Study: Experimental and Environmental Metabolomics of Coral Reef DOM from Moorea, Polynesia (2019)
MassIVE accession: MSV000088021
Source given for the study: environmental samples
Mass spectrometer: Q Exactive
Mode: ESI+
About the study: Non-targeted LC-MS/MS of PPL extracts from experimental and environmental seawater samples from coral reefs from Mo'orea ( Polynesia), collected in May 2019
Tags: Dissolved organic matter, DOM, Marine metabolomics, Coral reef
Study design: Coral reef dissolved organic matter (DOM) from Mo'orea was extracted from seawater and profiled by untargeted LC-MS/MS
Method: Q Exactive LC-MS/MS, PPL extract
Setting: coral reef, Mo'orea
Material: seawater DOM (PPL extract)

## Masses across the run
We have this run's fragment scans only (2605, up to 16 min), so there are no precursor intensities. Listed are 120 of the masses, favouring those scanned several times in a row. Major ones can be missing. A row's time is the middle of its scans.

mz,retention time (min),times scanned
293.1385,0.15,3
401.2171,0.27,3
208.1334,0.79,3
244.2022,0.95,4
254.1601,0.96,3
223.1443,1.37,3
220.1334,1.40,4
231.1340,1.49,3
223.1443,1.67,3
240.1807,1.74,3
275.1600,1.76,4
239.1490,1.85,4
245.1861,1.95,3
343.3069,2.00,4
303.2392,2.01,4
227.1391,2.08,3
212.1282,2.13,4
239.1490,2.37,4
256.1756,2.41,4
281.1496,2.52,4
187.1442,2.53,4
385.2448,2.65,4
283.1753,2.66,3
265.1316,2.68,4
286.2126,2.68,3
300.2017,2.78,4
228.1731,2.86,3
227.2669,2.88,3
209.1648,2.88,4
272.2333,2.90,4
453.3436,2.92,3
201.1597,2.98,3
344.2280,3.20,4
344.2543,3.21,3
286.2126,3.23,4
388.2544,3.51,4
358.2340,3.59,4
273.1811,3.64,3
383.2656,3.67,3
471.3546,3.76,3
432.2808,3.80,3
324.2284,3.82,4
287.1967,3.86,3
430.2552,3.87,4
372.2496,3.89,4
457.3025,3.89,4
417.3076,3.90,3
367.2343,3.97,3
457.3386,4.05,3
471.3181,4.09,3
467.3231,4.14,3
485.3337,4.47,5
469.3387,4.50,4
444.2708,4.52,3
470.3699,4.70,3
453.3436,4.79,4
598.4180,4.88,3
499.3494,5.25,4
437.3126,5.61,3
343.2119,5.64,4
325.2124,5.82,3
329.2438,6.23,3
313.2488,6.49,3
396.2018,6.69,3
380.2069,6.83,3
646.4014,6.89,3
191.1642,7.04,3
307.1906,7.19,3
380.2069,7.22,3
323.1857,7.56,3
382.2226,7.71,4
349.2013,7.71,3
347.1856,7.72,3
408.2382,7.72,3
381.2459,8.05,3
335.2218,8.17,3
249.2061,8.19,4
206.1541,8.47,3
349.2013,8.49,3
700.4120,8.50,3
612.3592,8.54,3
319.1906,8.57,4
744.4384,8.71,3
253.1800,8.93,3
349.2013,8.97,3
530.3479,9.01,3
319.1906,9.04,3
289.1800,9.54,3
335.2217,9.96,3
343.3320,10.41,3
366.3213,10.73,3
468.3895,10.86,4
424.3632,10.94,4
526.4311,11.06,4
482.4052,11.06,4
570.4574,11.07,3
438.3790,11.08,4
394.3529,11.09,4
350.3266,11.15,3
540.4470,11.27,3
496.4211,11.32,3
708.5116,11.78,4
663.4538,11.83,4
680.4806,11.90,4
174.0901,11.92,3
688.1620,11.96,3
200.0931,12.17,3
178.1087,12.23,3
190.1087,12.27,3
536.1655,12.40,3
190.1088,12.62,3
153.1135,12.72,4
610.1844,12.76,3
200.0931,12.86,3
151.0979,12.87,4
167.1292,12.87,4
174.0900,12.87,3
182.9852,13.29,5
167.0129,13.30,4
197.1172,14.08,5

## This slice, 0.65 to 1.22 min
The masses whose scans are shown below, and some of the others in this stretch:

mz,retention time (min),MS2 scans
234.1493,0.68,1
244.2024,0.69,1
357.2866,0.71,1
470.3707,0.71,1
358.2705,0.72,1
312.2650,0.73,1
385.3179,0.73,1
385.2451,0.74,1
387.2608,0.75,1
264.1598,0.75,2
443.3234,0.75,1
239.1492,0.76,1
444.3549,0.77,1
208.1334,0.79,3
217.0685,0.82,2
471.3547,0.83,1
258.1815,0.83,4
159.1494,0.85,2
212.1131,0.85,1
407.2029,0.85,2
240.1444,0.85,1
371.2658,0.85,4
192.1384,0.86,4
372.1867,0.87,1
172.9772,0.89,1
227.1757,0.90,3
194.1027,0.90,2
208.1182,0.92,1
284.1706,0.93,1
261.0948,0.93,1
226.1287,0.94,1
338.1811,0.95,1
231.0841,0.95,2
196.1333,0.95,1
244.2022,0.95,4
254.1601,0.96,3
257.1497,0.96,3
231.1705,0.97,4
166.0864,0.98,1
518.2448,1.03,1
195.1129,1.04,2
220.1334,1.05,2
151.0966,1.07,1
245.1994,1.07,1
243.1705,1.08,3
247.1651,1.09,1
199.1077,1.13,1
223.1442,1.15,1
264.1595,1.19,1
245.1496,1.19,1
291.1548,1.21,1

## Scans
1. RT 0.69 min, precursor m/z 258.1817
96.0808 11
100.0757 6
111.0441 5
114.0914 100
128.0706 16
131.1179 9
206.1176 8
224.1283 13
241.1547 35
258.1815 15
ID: Composition C12H24N3O3+; not identified further. Likely class: Fatty Acyls.

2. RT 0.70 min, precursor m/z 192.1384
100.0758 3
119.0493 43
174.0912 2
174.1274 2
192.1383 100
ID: Composition C12H18NO+; not identified further. Likely class: Benzene and substituted derivatives.

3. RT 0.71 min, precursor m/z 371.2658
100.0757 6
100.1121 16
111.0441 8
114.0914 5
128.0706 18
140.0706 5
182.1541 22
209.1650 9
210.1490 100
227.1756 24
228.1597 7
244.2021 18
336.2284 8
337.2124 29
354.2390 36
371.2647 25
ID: Composition C18H35N4O4+; not identified further.

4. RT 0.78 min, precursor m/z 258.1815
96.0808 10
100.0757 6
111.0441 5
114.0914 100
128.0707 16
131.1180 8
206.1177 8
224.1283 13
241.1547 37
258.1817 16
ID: Composition C12H24N3O3+; not identified further. Likely class: Fatty Acyls.

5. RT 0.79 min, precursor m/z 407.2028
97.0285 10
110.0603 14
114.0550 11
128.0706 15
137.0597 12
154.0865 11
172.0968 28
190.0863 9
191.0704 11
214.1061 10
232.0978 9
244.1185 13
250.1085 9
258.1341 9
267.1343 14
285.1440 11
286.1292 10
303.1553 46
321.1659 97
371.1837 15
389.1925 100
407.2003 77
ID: Best formula C17H30N2O9 as [M+H]+; not identified further.

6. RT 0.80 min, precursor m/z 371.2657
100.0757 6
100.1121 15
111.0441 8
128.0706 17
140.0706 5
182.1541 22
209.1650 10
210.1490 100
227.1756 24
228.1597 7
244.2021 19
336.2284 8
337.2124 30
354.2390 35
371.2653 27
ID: Composition C18H35N4O4+; not identified further.

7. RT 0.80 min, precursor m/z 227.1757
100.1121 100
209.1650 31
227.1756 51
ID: Composition C12H23N2O2+; not identified further.

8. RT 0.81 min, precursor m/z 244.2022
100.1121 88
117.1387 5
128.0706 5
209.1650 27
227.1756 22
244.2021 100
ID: Composition C12H26N3O2+; not identified further.

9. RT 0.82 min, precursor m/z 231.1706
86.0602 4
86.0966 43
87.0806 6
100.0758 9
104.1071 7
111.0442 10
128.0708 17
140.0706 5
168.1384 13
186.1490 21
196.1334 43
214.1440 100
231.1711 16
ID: Likely formula C11H22N2O3 ([M+H]+, ion C11H23N2O3+). Likely class: Fatty Acyls.
Candidates for C11H22N2O3 [M+H]+, with the chance of each:
  NC(=O)CCCCC(=O)NCCCCCO (in silico), p=14%
  none of these, p=86%

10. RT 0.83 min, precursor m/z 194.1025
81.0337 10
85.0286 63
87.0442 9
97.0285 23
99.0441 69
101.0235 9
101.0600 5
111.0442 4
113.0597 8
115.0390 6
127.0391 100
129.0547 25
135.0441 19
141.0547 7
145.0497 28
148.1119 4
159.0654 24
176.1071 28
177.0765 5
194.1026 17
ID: Likely formula C7H12O5 ([M+NH4]+, ion C7H16NO5+).

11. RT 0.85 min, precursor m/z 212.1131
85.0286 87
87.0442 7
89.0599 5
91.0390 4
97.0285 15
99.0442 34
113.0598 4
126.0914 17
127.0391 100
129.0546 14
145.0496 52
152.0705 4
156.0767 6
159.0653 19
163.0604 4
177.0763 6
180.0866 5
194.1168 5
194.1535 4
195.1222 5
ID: Likely formula C7H14O6 ([M+NH4]+, ion C7H18NO6+).

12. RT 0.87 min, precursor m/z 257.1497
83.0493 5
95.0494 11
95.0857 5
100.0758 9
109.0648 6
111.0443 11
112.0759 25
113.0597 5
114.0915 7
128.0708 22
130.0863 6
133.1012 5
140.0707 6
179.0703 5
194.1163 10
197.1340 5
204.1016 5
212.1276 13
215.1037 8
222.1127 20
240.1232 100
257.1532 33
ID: Composition C12H21N2O4+; not identified further.

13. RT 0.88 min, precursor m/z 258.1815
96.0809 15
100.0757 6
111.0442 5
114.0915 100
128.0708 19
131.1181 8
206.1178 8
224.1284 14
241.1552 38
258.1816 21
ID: Likely formula C12H23N3O3 ([M+H]+, ion C12H24N3O3+). Likely class: Fatty Acyls.
Candidates for C12H23N3O3 [M+H]+, with the chance of each:
  NC(=O)CCCCCNC(=O)CCCCC(N)=O (in silico), p=18%
  none of these, p=82%

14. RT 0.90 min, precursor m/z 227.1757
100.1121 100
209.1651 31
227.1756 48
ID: Composition C12H23N2O2+; not identified further.

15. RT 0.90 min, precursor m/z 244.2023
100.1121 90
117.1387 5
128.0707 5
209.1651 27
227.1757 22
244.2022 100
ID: Composition C12H26N3O2+; not identified further.

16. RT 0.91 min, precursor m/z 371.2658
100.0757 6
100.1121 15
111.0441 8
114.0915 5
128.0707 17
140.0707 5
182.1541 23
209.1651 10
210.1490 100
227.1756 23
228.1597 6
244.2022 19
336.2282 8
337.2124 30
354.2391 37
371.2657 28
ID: Composition C18H35N4O4+; not identified further.

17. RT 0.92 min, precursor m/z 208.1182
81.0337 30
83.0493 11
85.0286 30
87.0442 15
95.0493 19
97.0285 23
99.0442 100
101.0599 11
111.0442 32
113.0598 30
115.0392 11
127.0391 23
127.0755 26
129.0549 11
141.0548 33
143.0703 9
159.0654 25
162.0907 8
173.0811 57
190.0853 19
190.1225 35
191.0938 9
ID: Likely formula C8H14O5 ([M+NH4]+, ion C8H18NO5+).

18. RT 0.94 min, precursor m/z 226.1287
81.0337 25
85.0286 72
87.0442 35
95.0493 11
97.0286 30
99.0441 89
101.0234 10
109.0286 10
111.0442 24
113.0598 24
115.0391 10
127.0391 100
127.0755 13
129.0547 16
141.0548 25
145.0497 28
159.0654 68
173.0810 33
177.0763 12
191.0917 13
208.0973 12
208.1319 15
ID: Likely formula C8H16O6 ([M+NH4]+, ion C8H20NO6+).

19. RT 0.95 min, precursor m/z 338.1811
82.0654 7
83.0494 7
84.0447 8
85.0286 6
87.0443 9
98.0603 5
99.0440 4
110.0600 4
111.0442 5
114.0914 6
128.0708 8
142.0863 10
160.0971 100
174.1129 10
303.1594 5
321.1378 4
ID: Composition C14H28NO8+; not identified further.

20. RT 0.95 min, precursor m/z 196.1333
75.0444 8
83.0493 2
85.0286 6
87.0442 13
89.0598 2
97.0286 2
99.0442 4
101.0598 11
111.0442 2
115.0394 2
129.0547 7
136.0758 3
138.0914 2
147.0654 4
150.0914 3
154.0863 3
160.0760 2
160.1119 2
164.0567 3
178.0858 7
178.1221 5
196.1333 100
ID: Composition C11H18NO2+; not identified further. May be an in-source fragment.

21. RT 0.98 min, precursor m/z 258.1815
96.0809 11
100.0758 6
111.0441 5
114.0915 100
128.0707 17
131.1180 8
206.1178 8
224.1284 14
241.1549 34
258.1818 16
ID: Likely formula C12H23N3O3 ([M+H]+, ion C12H24N3O3+). Likely class: Fatty Acyls.
Candidates for C12H23N3O3 [M+H]+, with the chance of each:
  NC(=O)CCCCCNC(=O)CCCCC(N)=O (in silico), p=18%
  none of these, p=82%

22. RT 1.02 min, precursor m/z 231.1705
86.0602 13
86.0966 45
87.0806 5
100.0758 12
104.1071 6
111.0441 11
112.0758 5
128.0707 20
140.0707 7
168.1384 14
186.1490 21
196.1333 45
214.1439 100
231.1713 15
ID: Likely formula C11H22N2O3 ([M+H]+, ion C11H23N2O3+). Likely class: Fatty Acyls.
Candidates for C11H22N2O3 [M+H]+, with the chance of each:
  NC(=O)CCCCC(=O)NCCCCCO (in silico), p=14%
  none of these, p=86%

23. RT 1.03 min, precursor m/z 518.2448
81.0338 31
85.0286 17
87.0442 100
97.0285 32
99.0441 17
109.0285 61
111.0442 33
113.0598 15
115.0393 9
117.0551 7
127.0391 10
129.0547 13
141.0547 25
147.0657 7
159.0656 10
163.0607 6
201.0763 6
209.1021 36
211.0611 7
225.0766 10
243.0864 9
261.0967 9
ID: Likely formula C20H36O14 ([M+NH4]+, ion C20H40NO14+). Likely class: Organooxygen compounds.

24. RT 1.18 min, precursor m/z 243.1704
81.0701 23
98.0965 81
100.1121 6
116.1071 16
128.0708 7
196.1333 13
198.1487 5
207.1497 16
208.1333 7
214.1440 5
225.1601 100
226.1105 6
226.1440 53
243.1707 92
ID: Composition C12H23N2O3+; not identified further.

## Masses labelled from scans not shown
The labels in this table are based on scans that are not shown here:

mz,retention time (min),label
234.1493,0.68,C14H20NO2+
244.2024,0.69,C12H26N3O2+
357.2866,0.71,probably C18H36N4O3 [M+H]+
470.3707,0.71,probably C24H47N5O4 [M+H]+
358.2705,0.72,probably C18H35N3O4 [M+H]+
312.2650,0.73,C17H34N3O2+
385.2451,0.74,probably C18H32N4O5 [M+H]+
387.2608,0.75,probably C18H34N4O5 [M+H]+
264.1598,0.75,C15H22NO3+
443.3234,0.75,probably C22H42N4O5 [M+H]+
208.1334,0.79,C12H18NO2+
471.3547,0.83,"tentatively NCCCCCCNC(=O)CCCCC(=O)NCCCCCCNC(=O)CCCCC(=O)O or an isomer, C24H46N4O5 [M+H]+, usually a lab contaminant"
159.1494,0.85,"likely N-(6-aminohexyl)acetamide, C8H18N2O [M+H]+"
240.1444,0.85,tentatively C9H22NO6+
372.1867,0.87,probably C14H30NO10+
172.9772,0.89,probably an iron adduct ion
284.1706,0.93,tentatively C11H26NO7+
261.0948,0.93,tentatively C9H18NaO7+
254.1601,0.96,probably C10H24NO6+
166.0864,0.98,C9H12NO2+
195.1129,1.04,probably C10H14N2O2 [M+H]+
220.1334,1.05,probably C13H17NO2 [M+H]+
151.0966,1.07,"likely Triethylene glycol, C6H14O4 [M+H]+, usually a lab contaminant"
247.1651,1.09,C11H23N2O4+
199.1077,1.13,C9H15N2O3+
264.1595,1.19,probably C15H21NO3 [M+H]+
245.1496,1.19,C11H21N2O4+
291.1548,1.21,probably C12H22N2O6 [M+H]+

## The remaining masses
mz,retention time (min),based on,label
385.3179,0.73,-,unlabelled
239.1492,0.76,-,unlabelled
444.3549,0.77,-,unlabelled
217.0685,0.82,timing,probably [M+Na]+ of the molecule that gives 212.1131 (C7H14O6)
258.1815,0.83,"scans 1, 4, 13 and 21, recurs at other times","probably C12H23N3O3 [M+H]+ (perhaps background, or a peak's tail)"
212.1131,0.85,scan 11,probably C7H14O6 [M+NH4]+
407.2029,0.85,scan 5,probably C17H30N2O9 [M+H]+
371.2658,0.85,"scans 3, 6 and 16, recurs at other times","C18H35N4O4+ (perhaps background, or a peak's tail)"
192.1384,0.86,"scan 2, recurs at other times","C12H18NO+ (perhaps background, or a peak's tail)"
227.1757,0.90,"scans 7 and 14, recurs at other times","C12H23N2O2+ (perhaps background, or a peak's tail)"
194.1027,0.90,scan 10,probably C7H12O5 [M+NH4]+
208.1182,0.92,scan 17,probably C8H14O5 [M+NH4]+
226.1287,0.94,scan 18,probably C8H16O6 [M+NH4]+
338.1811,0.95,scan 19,C14H28NO8+
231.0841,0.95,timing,probably [M+Na]+ of the molecule that gives 226.1287 (C8H16O6)
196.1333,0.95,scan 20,C11H18NO2+
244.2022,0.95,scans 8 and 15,C12H26N3O2+
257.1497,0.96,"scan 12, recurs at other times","C12H21N2O4+ (perhaps background, or a peak's tail)"
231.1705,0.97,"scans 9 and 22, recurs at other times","probably C11H22N2O3 [M+H]+ (perhaps background, or a peak's tail)"
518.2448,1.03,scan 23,probably C20H36O14 [M+NH4]+
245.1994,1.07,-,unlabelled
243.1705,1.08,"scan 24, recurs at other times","C12H23N2O3+ (perhaps background, or a peak's tail)"
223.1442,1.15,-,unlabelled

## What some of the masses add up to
- At 0.85 min, 2 masses probably come from one molecule, C7H14O6: 212.1131 [M+NH4]+ and 217.0685 [M+Na]+.
- At 0.94 min, 2 masses probably come from one molecule, C8H16O6: 226.1287 [M+NH4]+ and 231.0841 [M+Na]+.